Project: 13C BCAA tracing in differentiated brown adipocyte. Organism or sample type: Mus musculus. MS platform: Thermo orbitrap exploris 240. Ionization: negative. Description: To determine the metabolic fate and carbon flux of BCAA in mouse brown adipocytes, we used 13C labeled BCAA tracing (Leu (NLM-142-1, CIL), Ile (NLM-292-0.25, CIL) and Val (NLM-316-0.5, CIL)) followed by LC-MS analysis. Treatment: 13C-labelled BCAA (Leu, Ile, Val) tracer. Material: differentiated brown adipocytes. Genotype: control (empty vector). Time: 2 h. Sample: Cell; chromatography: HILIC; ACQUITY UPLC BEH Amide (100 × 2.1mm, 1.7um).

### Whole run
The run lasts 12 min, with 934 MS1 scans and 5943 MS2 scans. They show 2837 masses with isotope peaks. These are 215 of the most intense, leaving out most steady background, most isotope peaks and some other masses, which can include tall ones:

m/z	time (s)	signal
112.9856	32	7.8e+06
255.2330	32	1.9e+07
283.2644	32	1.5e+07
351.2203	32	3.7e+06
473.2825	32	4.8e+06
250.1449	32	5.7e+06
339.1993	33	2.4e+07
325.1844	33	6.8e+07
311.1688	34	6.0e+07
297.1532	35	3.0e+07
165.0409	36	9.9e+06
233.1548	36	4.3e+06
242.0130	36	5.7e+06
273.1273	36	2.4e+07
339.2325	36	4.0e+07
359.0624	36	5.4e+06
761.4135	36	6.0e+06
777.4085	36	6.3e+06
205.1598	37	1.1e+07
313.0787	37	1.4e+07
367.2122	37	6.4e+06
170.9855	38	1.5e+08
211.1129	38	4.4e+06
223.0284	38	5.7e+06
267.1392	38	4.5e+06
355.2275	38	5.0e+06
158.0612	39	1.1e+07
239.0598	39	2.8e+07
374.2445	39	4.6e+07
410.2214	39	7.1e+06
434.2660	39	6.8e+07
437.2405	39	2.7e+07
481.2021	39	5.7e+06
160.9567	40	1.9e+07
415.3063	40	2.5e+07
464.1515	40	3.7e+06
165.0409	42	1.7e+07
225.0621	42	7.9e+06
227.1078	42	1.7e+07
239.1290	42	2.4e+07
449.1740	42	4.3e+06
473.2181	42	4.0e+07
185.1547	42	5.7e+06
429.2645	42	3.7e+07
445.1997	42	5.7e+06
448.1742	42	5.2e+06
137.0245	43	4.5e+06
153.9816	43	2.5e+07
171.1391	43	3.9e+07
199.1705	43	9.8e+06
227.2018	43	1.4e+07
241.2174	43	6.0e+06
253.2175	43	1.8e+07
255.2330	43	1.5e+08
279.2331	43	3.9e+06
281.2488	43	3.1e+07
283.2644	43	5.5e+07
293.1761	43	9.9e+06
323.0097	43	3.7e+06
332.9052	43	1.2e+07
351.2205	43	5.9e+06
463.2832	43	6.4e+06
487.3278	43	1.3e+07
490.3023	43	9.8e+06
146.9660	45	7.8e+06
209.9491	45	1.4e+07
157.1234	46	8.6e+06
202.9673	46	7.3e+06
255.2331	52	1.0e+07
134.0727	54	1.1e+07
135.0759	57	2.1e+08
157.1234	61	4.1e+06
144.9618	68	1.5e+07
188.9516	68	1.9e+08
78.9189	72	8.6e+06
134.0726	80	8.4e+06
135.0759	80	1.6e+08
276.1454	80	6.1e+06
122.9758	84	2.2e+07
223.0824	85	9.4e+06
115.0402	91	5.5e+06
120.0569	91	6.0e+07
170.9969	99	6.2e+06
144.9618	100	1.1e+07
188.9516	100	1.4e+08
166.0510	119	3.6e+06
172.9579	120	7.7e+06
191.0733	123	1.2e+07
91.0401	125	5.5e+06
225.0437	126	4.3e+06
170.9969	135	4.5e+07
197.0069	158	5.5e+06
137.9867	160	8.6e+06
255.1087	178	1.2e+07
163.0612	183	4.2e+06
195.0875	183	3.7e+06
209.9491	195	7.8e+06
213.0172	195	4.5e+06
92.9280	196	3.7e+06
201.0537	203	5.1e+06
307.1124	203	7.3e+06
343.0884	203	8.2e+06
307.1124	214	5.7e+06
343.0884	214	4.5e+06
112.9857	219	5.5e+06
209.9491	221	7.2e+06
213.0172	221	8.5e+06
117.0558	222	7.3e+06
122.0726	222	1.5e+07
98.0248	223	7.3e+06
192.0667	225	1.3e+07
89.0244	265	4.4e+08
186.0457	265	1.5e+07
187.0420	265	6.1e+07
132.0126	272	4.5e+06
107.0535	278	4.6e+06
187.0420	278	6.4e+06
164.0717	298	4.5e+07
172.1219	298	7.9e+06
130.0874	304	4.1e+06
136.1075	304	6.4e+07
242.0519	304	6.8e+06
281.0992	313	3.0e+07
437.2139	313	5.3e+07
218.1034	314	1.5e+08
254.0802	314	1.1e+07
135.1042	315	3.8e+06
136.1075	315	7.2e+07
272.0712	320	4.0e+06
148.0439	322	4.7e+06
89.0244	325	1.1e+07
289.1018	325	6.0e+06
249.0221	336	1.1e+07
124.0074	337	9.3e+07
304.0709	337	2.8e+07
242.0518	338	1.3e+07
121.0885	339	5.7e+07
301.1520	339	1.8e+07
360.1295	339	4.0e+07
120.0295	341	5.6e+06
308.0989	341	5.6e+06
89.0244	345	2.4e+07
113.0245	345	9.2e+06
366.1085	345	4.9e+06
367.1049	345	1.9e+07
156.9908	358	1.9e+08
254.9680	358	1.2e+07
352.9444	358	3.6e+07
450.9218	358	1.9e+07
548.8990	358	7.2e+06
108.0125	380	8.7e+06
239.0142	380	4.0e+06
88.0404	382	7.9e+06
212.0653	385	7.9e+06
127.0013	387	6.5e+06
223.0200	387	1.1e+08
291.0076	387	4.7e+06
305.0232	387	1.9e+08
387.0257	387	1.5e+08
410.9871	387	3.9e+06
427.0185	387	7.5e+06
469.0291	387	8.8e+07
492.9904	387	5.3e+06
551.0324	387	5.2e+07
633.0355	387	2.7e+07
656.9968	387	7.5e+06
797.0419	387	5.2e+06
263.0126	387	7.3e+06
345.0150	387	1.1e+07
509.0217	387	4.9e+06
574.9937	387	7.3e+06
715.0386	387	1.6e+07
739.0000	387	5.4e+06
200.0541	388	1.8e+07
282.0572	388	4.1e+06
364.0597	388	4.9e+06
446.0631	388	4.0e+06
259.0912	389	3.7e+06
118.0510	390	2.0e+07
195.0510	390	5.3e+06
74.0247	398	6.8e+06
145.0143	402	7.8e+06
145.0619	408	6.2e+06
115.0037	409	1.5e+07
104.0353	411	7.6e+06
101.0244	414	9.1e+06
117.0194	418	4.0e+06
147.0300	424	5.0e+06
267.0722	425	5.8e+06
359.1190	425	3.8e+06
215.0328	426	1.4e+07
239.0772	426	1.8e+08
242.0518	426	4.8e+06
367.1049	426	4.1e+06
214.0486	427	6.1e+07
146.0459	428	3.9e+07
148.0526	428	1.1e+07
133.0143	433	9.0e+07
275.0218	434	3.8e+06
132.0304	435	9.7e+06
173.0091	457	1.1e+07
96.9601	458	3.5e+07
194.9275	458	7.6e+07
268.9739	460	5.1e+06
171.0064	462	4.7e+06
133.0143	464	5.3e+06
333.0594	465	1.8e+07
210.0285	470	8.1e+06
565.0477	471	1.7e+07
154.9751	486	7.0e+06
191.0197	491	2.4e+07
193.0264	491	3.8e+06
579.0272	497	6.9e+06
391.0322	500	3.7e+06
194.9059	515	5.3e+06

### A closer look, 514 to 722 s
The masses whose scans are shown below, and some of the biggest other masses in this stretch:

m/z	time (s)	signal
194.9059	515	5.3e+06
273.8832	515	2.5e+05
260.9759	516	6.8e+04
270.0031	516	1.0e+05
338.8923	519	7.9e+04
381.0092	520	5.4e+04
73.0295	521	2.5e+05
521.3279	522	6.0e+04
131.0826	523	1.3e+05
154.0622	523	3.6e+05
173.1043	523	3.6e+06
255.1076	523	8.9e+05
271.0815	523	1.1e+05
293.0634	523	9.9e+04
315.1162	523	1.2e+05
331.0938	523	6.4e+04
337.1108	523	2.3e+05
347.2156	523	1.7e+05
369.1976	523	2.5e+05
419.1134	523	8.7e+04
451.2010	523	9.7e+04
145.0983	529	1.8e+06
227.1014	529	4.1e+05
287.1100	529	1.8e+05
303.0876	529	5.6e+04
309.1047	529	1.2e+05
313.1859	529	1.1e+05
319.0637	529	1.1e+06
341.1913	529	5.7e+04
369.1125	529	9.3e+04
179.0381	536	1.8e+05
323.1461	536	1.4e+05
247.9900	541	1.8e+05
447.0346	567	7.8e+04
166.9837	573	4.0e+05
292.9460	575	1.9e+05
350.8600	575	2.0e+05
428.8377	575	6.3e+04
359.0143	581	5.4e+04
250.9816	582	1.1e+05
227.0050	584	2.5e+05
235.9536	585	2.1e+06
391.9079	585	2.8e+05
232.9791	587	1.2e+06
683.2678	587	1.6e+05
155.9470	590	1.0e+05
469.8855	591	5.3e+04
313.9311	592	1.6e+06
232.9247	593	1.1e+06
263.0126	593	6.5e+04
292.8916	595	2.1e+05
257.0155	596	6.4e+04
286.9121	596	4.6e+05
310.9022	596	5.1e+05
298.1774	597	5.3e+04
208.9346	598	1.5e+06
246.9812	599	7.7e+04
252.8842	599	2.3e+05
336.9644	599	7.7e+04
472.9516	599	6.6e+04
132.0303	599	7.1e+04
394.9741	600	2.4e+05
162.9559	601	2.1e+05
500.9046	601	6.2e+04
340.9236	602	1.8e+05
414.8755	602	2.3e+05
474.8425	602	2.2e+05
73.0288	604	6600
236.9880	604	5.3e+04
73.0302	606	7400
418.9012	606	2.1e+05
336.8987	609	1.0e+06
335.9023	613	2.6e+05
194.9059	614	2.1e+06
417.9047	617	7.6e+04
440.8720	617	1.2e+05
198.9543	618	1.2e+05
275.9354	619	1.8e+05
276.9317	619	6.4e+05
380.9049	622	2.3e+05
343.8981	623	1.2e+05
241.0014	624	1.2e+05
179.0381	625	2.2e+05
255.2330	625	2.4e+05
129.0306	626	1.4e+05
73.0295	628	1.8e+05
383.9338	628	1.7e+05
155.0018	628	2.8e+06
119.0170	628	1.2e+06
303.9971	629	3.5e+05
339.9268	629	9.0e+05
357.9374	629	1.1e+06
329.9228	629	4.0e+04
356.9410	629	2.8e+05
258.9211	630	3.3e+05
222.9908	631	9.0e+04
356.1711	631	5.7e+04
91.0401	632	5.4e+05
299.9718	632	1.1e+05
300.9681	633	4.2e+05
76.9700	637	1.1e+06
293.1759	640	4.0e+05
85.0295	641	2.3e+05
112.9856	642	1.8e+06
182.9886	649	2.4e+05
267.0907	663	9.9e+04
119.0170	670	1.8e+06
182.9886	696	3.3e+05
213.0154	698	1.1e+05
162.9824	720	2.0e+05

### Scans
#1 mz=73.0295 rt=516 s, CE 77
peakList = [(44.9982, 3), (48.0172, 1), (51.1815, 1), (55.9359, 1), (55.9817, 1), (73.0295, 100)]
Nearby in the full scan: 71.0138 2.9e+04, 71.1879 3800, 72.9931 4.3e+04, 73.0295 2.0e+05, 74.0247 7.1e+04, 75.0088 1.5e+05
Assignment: Composition C3H5O2-; not identified further. May be an in-source fragment.

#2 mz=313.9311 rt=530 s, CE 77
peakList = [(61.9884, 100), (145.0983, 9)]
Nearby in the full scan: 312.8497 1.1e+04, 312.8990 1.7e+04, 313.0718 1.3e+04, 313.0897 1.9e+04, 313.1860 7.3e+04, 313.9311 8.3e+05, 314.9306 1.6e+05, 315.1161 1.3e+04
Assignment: Likely inorganic or metal-containing ion. This scan alone may not settle the call. (p = 0.78)

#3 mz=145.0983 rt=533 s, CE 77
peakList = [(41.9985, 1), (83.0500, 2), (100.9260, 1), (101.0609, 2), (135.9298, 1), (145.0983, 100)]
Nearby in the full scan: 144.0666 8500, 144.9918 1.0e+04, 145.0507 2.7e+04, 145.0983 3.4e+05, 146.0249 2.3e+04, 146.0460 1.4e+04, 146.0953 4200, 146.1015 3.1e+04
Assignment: Likely formula C6H14N2O2 ([M-H]-, ion C6H13N2O2-). (p = 1.00).
Fragment ions:
  m/z 41.9985 CNO-
  m/z 83.0500 C5H7O- loss of CH6N2O
  m/z 101.0609 C5H9O2- loss of CH4N2
  m/z 145.0983 precursor

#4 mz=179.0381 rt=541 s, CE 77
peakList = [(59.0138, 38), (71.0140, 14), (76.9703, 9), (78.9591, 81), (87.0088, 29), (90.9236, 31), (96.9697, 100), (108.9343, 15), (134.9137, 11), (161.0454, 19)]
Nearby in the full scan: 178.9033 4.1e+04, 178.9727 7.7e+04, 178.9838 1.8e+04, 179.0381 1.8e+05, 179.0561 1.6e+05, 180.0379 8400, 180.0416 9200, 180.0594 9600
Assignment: Low-mass fragments fit 87.0088 C3H3O3-, 71.0140 C3H3O2-, 59.0138 C2H3O2-. The spectrum may be mixed.

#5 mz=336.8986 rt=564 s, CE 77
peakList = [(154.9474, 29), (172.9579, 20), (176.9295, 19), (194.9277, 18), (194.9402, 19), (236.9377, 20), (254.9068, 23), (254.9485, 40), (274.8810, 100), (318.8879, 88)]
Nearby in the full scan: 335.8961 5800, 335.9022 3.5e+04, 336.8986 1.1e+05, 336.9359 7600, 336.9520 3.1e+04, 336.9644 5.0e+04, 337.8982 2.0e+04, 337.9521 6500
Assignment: Likely inorganic or metal-containing ion. (p = 0.80)

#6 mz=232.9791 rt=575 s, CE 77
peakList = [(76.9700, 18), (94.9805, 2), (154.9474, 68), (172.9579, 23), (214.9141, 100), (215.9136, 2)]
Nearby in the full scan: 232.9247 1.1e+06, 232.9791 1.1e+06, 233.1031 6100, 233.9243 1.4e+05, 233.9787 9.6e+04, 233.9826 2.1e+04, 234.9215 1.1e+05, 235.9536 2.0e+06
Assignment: Likely inorganic or metal-containing ion. (p = 0.80)

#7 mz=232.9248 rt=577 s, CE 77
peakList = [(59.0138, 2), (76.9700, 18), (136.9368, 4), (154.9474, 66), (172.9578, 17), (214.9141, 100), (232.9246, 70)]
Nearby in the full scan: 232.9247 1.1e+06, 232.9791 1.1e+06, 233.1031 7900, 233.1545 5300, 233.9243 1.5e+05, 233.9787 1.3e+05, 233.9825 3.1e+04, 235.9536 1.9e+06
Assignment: Likely inorganic or metal-containing ion. (p = 0.80) The spectrum may be mixed.

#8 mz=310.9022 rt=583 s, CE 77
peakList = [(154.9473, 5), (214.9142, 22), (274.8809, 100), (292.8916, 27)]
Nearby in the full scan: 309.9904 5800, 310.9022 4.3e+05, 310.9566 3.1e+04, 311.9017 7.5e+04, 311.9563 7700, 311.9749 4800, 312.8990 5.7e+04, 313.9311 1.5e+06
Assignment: Likely inorganic or metal-containing ion. (p = 0.80)

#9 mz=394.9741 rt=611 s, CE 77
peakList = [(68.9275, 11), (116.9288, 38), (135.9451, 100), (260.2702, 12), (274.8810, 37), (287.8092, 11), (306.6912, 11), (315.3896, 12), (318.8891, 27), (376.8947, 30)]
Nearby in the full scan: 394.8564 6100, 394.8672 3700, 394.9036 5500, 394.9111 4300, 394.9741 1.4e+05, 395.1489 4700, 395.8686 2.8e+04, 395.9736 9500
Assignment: Likely inorganic or metal-containing ion. (p = 0.80)

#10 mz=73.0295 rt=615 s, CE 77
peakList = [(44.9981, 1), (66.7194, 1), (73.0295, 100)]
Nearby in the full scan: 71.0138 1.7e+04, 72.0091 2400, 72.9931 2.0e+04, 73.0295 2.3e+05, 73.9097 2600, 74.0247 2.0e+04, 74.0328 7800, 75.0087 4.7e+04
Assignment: Composition C3H5O2-; not identified further. This scan alone may not settle the call. (p = 0.98).
Structure candidates, most likely first:
  propionate, CCC(=O)O as [M-H]-, p=11%
  Hydroxyacetone, CC(=O)CO as [M-H]-, p=5%
  Methyl acetate, COC(C)=O as [M-H]-, p=3%
  Glycerol, OCC(O)CO as [M-H-H2O]-, p=3%
  not listed, p=78%
Fragment ions:
  m/z 44.9981 CHO2- loss of C2H4
  m/z 73.0295 precursor

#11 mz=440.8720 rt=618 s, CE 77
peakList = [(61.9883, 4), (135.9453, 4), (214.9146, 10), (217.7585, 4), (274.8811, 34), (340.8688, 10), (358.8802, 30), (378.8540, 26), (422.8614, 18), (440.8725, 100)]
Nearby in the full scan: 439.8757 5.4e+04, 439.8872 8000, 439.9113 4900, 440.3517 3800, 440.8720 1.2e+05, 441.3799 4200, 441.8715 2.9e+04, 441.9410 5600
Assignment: Likely inorganic or metal-containing ion. (p = 0.80)

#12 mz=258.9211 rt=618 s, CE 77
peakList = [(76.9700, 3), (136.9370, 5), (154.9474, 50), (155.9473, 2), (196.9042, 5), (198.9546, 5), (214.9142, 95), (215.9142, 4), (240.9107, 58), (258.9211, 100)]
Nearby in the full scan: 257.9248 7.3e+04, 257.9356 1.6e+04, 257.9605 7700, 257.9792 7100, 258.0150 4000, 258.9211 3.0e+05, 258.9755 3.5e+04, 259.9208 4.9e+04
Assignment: Likely inorganic or metal-containing ion. (p = 0.80)

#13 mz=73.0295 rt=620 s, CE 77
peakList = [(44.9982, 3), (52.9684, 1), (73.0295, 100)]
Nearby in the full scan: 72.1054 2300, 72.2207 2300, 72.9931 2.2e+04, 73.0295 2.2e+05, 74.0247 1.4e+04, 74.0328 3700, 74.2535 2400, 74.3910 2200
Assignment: Composition C3H5O2-; not identified further. This scan alone may not settle the call. (p = 0.98).
Structure candidates for C3H6O2 [M-H]-, most likely first:
  propionate, CCC(=O)O, p=26%
  Hydroxyacetone, CC(=O)CO, p=3%
  not listed, p=71%
Fragment ions:
  m/z 44.9982 CHO2- loss of C2H4
  m/z 73.0295 precursor

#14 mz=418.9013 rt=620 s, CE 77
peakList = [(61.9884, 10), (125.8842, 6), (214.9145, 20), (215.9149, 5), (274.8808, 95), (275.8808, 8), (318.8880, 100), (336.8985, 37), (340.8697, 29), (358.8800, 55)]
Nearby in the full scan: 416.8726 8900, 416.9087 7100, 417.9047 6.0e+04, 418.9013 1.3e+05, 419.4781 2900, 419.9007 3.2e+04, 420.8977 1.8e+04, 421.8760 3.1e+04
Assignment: Likely inorganic or metal-containing ion. (p = 0.80)

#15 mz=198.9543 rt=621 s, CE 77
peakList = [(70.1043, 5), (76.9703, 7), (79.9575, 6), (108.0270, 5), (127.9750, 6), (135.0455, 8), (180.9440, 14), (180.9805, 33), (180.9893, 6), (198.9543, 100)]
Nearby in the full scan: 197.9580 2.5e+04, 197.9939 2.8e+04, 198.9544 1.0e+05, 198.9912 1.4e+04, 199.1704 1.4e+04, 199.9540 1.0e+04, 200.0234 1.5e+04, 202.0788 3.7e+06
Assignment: Likely inorganic or metal-containing ion. (p = 0.80)

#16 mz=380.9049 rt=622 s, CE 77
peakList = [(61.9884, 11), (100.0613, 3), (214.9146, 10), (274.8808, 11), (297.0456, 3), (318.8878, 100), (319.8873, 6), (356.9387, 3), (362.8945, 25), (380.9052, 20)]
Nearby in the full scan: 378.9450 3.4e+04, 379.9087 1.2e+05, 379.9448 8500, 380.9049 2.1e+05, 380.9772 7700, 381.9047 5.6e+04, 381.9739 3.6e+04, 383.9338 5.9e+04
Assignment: Likely inorganic or metal-containing ion. (p = 0.80)

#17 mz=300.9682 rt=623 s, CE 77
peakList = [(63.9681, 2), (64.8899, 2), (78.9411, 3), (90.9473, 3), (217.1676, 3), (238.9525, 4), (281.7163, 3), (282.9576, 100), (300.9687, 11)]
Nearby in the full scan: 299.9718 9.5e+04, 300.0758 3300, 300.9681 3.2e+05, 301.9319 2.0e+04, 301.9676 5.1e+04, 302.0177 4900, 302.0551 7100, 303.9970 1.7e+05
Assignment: Likely inorganic or metal-containing ion. (p = 0.65)

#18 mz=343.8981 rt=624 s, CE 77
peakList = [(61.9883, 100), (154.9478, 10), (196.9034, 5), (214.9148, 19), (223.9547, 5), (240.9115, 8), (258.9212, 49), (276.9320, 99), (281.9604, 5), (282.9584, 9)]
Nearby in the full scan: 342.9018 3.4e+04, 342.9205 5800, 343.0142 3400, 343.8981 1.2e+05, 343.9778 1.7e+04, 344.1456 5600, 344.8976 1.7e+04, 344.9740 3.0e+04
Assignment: Likely inorganic or metal-containing ion. (p = 0.80)

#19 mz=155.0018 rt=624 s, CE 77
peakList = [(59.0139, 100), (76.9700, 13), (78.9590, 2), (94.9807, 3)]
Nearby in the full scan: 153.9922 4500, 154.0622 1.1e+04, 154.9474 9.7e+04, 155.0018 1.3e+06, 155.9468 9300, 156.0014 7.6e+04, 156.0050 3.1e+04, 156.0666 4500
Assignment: Ion formula probably C3H7O5S-. This spectrum alone may not be enough to confirm it. (p = 0.84).
Structure candidates for C3H8O5S [M-H]-, most likely first:
  LLQ, O=S(=O)(O)CC(O)CO, p=45%
  2,2-dihydroxypropane-1-sulfonic acid, CC(O)(O)CS(=O)(=O)O, p=3%
  not listed, p=52%
Fragment ions:
  m/z 59.0139 C2H3O2- loss of CH4O3S
  m/z 76.9700 CHO2S- loss of C2H6O3

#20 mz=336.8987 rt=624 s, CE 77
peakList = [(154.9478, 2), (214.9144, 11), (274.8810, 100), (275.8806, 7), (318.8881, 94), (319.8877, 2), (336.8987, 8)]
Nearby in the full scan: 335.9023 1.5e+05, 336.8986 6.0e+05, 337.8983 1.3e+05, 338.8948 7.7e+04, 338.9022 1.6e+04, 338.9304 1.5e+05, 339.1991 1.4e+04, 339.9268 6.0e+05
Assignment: Likely inorganic or metal-containing ion. (p = 0.80)

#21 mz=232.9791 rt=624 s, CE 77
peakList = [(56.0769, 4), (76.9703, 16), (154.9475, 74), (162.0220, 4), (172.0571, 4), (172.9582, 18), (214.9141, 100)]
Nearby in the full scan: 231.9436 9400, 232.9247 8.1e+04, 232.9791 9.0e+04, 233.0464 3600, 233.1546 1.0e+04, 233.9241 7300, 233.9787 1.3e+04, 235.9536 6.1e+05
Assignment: Likely inorganic or metal-containing ion. (p = 0.80) The spectrum may be mixed.

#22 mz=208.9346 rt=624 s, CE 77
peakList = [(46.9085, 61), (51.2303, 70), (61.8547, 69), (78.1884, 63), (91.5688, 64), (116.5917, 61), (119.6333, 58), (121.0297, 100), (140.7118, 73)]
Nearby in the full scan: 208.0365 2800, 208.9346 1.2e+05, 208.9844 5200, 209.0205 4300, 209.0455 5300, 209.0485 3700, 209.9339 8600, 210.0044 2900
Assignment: Likely inorganic or metal-containing ion. This scan alone may not settle the call. (p = 0.78)

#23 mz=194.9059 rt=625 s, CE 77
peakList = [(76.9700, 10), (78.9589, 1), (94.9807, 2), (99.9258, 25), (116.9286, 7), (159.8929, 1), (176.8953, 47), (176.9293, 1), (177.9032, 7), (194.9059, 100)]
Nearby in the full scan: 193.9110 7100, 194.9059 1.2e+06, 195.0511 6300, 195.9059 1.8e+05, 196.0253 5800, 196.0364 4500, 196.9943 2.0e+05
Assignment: Likely inorganic or metal-containing ion. (p = 0.80)

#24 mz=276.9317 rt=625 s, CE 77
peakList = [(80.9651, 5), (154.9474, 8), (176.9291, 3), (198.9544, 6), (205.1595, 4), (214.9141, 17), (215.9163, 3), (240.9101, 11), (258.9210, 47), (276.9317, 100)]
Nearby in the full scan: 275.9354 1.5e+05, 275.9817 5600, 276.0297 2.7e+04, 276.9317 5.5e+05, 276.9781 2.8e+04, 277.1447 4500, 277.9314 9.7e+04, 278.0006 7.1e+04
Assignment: Likely inorganic or metal-containing ion. (p = 0.80)

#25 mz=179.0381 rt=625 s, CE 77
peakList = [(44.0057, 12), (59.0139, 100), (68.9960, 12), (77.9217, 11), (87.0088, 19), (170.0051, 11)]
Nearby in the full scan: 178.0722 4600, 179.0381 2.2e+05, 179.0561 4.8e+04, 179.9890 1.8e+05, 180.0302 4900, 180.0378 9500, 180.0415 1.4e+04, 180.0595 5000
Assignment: Likely formula C6H12O4S ([M-H]-, ion C6H11O4S-). This scan alone may not settle the call. (p = 0.75).
Fragment ions:
  m/z 59.0139 C2H3O2-
  m/z 87.0088 C3H3O3- loss of C3H8OS

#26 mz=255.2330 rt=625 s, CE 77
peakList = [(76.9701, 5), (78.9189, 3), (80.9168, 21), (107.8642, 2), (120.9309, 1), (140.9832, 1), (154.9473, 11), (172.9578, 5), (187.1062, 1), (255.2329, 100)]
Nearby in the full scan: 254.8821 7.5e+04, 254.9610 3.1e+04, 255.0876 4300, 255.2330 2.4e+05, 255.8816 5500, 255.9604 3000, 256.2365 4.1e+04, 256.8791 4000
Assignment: Composition C16H31O2-; not identified further.

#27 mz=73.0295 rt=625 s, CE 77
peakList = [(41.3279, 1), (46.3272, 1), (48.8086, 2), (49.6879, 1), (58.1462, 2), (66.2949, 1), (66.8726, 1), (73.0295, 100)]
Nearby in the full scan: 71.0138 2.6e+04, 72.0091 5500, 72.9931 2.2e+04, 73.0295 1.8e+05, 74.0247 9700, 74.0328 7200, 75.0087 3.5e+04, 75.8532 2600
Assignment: Composition C3H5O2-; not identified further. This scan alone may not settle the call.

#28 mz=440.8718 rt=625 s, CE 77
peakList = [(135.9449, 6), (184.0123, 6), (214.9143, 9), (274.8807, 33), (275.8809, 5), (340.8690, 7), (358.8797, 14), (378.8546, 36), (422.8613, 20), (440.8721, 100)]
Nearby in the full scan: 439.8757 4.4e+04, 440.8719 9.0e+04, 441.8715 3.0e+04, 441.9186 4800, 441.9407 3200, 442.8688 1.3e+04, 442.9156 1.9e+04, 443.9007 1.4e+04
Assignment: Likely inorganic or metal-containing ion. (p = 0.80)

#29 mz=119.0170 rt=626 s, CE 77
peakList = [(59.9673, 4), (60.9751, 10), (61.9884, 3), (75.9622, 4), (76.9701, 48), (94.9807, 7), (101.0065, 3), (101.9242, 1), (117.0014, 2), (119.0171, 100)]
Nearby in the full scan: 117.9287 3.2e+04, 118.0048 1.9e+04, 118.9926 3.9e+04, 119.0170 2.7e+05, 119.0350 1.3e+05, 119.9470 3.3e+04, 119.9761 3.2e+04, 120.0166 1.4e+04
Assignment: Ion formula probably C4H7O2S-. (p = 0.51). Likely class: Sulfonyls.
Fragment ions:
  m/z 60.9751 CHOS- loss of C3H6O
  m/z 76.9701 CHO2S- loss of C3H6
  m/z 101.0065 C4H5OS- loss of H2O
  m/z 119.0171 precursor

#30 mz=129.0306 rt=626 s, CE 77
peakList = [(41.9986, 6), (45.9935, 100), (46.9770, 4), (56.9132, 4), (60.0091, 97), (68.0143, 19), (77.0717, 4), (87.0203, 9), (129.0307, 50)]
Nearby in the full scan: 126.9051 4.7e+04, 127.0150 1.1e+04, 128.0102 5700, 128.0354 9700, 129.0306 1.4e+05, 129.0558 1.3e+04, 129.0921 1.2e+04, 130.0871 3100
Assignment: Composition C4H5N2O3-; not identified further. (p = 0.99).
Fragment ions:
  m/z 41.9986 CNO- loss of C3H5NO2
  m/z 60.0091 CH2NO2- loss of C3H3NO
  m/z 68.0143 C3H2NO- loss of CH3NO2
  m/z 87.0203 C2H3N2O2- loss of C2H2O
  m/z 129.0307 precursor

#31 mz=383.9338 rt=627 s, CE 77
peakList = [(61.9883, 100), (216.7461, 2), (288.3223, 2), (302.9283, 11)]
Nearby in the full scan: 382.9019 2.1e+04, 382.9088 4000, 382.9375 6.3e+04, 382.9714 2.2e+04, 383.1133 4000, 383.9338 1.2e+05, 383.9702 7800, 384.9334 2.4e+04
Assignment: Ranked ion formulas (unconfirmed): C9H6NO12S2-, score 0.17.

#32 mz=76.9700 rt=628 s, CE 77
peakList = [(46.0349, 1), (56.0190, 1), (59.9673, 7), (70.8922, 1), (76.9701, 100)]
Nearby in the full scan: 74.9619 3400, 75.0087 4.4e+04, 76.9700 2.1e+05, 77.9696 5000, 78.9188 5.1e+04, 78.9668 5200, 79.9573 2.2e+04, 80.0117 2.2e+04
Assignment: Likely inorganic or metal-containing ion. (p = 0.65)

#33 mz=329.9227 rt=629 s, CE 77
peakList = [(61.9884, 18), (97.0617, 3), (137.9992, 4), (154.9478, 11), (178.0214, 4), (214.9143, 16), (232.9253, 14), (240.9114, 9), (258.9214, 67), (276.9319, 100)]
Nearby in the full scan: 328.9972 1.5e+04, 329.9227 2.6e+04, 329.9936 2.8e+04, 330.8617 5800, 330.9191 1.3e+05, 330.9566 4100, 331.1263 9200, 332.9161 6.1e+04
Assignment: Likely inorganic or metal-containing ion. (p = 0.80) The spectrum may be mixed.

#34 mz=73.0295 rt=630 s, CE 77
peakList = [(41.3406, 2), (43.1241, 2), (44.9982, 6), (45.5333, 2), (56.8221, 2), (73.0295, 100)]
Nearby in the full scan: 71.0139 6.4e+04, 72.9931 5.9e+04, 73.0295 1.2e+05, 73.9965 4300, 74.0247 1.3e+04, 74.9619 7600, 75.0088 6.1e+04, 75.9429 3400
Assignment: Composition C3H5O2-; not identified further. This scan alone may not settle the call.

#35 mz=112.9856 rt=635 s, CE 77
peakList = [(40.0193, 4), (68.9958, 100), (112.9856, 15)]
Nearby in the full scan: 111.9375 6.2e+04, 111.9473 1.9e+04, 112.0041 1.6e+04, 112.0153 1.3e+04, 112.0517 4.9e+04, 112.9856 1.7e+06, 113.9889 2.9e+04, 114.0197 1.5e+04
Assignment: Composition C2F3O2-; not identified further. (p = 1.00). Likely class: Carboxylic acids and derivatives. May be an in-source fragment.
Fragment ions:
  m/z 68.9958 CF3- loss of CO2
  m/z 112.9856 precursor

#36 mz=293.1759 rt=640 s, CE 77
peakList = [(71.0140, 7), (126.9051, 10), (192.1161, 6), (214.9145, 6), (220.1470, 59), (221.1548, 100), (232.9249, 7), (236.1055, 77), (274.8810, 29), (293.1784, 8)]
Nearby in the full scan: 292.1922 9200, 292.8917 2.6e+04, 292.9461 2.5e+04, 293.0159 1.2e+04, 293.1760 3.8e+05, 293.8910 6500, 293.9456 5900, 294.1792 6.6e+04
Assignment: Putatively 6-Gingerol (C17H26O4, [M-H]-): CCCCCC(O)CC(=O)CCc1ccc(O)c(OC)c1. Compound class: Benzenoids > Phenols.
Fragment ions:
  m/z 71.0140 C3H3O2-
  m/z 220.1470 C14H20O2-•
  m/z 221.1548 C14H21O2- loss of C3H4O2
  m/z 236.1055 C13H16O4-•
  m/z 293.1784 precursor

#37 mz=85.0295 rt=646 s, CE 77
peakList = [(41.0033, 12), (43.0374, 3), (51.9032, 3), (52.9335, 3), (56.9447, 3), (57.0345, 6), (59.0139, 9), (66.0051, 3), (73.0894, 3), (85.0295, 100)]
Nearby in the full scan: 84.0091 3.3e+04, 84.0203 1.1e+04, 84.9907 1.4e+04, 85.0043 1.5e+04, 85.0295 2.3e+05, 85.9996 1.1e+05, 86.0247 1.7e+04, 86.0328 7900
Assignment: Likely formula C4H6O2 ([M-H]-, ion C4H5O2-). This scan alone may not settle the call. (p = 0.73).
Structure candidates for C4H6O2 [M-H]-, most likely first:
  Methacrylic acid, C=C(C)C(=O)O, p=37%
  1-ethenoxyethenol, C=COC(=C)O, p=4%
  2-oxabicyclo[2.1.0]pentan-5-ol, OC1C2COC12, p=4%
  not listed, p=55%
Fragment ions:
  m/z 41.0033 C2HO- loss of C2H4O
  m/z 57.0345 C3H5O- loss of CO
  m/z 59.0139 C2H3O2- loss of C2H2
  m/z 85.0295 precursor

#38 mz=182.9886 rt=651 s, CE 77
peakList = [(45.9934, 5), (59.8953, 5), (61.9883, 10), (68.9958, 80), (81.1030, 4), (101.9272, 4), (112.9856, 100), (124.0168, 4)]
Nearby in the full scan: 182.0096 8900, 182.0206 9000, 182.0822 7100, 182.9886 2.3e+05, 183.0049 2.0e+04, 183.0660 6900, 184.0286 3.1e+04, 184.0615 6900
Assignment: Composition C3HF6O2-; not identified further. (p = 0.99). Likely class: Organooxygen compounds.
Fragment ions:
  m/z 68.9958 CF3-
  m/z 112.9856 C2F3O2- loss of CHF3

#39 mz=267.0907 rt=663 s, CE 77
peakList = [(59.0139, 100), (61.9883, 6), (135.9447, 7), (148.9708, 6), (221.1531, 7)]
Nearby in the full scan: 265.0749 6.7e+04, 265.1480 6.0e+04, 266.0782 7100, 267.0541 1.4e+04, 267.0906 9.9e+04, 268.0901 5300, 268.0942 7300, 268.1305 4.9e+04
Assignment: Low-mass fragments fit 59.0139 C2H3O2-. Ranked ion formulas (unconfirmed): C13H16ClN2O2-, score 0.09.

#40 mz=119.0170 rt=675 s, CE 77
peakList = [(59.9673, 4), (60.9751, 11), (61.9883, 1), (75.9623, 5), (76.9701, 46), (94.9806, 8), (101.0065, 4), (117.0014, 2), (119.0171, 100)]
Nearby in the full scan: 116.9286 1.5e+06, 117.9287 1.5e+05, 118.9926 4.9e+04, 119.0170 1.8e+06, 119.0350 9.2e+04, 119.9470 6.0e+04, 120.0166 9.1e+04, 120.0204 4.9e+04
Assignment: Ion formula probably C4H7O2S-. (p = 0.51). Likely class: Sulfonyls.
Fragment ions:
  m/z 60.9751 CHOS- loss of C3H6O
  m/z 76.9701 CHO2S- loss of C3H6
  m/z 101.0065 C4H5OS- loss of H2O
  m/z 119.0171 precursor

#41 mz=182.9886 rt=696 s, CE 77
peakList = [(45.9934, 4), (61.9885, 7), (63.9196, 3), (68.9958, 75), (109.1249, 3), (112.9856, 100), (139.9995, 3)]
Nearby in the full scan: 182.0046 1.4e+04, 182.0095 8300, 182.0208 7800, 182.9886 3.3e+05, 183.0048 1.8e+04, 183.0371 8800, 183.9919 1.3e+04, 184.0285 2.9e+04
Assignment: Composition C3HF6O2-; not identified further. (p = 0.99). Likely class: Organooxygen compounds.
Fragment ions:
  m/z 68.9958 CF3-
  m/z 112.9856 C2F3O2- loss of CHF3

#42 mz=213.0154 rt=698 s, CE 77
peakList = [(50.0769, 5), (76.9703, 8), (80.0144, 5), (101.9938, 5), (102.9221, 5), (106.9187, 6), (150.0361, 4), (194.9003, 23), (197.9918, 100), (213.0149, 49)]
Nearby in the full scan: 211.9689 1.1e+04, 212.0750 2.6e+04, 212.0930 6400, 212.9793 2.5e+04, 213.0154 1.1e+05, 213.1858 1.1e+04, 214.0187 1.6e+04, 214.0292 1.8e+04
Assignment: Composition C7H5N2O6-; not identified further. (p = 0.97). Likely class: Phenols.
Fragment ions:
  m/z 80.0144 C4H2NO-
  m/z 213.0149 precursor

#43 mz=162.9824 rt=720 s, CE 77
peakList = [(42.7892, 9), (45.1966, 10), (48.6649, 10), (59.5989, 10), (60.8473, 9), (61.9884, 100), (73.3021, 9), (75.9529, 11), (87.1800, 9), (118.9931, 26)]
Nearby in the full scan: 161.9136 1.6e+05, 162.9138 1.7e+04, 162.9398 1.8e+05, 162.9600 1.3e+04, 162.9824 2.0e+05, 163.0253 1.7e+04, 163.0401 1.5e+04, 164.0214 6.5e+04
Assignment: Ion formula probably C3F5O2-. Some main peaks are unassigned, so the spectrum may be mixed. The spectrum may be mixed.

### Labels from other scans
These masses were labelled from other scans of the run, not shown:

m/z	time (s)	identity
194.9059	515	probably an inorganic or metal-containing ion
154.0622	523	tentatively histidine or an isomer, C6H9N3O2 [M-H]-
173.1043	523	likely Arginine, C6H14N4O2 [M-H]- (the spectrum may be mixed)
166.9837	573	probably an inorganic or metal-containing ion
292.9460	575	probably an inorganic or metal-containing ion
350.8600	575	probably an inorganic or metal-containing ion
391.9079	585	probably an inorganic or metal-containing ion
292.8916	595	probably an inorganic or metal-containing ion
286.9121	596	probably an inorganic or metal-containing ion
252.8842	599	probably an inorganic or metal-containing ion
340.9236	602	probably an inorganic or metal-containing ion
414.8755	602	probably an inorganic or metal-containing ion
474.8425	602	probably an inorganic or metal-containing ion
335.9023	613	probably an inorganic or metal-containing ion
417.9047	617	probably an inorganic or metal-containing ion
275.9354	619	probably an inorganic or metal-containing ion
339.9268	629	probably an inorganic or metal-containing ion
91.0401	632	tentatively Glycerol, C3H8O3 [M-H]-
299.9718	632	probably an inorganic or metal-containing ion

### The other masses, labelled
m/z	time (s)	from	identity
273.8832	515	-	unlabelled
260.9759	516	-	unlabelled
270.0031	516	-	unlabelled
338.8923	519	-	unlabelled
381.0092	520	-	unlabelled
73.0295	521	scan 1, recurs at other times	probably C3H5O2- (perhaps background, or a peak's tail)
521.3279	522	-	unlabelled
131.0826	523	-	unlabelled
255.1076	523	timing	probably [M-H+CH3COONa]- of the molecule that gives 173.1043 (likely Arginine)
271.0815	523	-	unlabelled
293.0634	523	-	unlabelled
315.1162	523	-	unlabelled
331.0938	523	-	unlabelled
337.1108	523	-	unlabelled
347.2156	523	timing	probably [2M-H]- of the molecule that gives 173.1043 (likely Arginine)
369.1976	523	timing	probably [2M+Na-2H]- of the molecule that gives 173.1043 (likely Arginine)
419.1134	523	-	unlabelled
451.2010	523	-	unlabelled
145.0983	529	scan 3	probably C6H14N2O2 [M-H]-
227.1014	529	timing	probably [M-H+CH3COONa]- of the molecule that gives 145.0983 (C6H14N2O2)
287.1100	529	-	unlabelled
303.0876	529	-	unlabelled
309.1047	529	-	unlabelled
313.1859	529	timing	probably [2M+Na-2H]- of the molecule that gives 145.0983 (C6H14N2O2)
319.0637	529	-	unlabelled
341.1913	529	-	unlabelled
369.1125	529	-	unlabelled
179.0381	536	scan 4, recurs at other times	unlabelled (perhaps background, or a peak's tail)
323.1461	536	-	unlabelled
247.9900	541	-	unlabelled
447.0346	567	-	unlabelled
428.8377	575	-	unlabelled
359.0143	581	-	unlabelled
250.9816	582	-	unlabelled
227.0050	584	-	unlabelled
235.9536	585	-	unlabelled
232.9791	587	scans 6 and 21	probably an inorganic or metal-containing ion
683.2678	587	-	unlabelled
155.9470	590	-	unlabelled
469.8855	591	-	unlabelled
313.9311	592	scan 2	probably an inorganic or metal-containing ion
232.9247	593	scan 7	probably an inorganic or metal-containing ion
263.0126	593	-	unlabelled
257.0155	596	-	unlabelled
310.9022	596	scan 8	probably an inorganic or metal-containing ion
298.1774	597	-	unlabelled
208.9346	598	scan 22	probably an inorganic or metal-containing ion
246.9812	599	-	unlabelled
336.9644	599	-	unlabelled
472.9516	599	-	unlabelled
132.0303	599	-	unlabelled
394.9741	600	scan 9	probably an inorganic or metal-containing ion
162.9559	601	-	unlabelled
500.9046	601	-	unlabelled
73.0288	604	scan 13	probably C3H5O2-
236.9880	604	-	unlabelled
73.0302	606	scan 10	probably C3H5O2-
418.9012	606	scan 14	probably an inorganic or metal-containing ion
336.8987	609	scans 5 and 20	probably an inorganic or metal-containing ion
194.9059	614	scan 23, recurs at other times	probably an inorganic or metal-containing ion (perhaps background, or a peak's tail)
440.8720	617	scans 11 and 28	probably an inorganic or metal-containing ion
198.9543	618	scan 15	probably an inorganic or metal-containing ion
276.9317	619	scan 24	probably an inorganic or metal-containing ion
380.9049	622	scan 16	probably an inorganic or metal-containing ion
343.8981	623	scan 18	probably an inorganic or metal-containing ion
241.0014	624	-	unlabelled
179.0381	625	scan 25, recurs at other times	probably C6H12O4S [M-H]- (perhaps background, or a peak's tail)
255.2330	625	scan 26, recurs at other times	probably C16H31O2- (perhaps background, or a peak's tail)
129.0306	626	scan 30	C4H5N2O3-
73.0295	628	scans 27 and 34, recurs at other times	probably C3H5O2- (perhaps background, or a peak's tail)
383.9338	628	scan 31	unlabelled
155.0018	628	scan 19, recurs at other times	tentatively C3H7O5S- (perhaps background, or a peak's tail)
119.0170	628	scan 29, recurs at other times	tentatively C4H7O2S- (perhaps background, or a peak's tail)
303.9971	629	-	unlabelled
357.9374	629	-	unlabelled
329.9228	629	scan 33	probably an inorganic or metal-containing ion
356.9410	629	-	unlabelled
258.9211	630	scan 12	probably an inorganic or metal-containing ion
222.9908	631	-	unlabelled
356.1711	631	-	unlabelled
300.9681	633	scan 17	probably an inorganic or metal-containing ion
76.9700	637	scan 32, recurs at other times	probably an inorganic or metal-containing ion (perhaps background, or a peak's tail)
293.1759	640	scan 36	putatively 6-Gingerol, C17H26O4 [M-H]-
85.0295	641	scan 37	probably C4H6O2 [M-H]-
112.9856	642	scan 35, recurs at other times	C2F3O2- (perhaps background, or a peak's tail)
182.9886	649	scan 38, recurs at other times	C3HF6O2- (perhaps background, or a peak's tail)
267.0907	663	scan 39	unlabelled
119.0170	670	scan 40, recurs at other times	tentatively C4H7O2S- (perhaps background, or a peak's tail)
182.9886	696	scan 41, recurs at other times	C3HF6O2- (perhaps background, or a peak's tail)
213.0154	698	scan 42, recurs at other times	C7H5N2O6- (perhaps background, or a peak's tail)
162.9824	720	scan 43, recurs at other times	tentatively C3F5O2- (the spectrum may be mixed) (perhaps background, or a peak's tail)

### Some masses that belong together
- At 523 s, 4 masses probably come from one molecule, likely Arginine (C6H14N4O2): 173.1043 [M-H]-, 255.1076 [M-H+CH3COONa]-, 347.2156 [2M-H]- and 369.1976 [2M+Na-2H]-.
- At 529 s, 3 masses probably come from one molecule, C6H14N2O2: 145.0983 [M-H]-, 227.1014 [M-H+CH3COONa]- and 313.1859 [2M+Na-2H]-.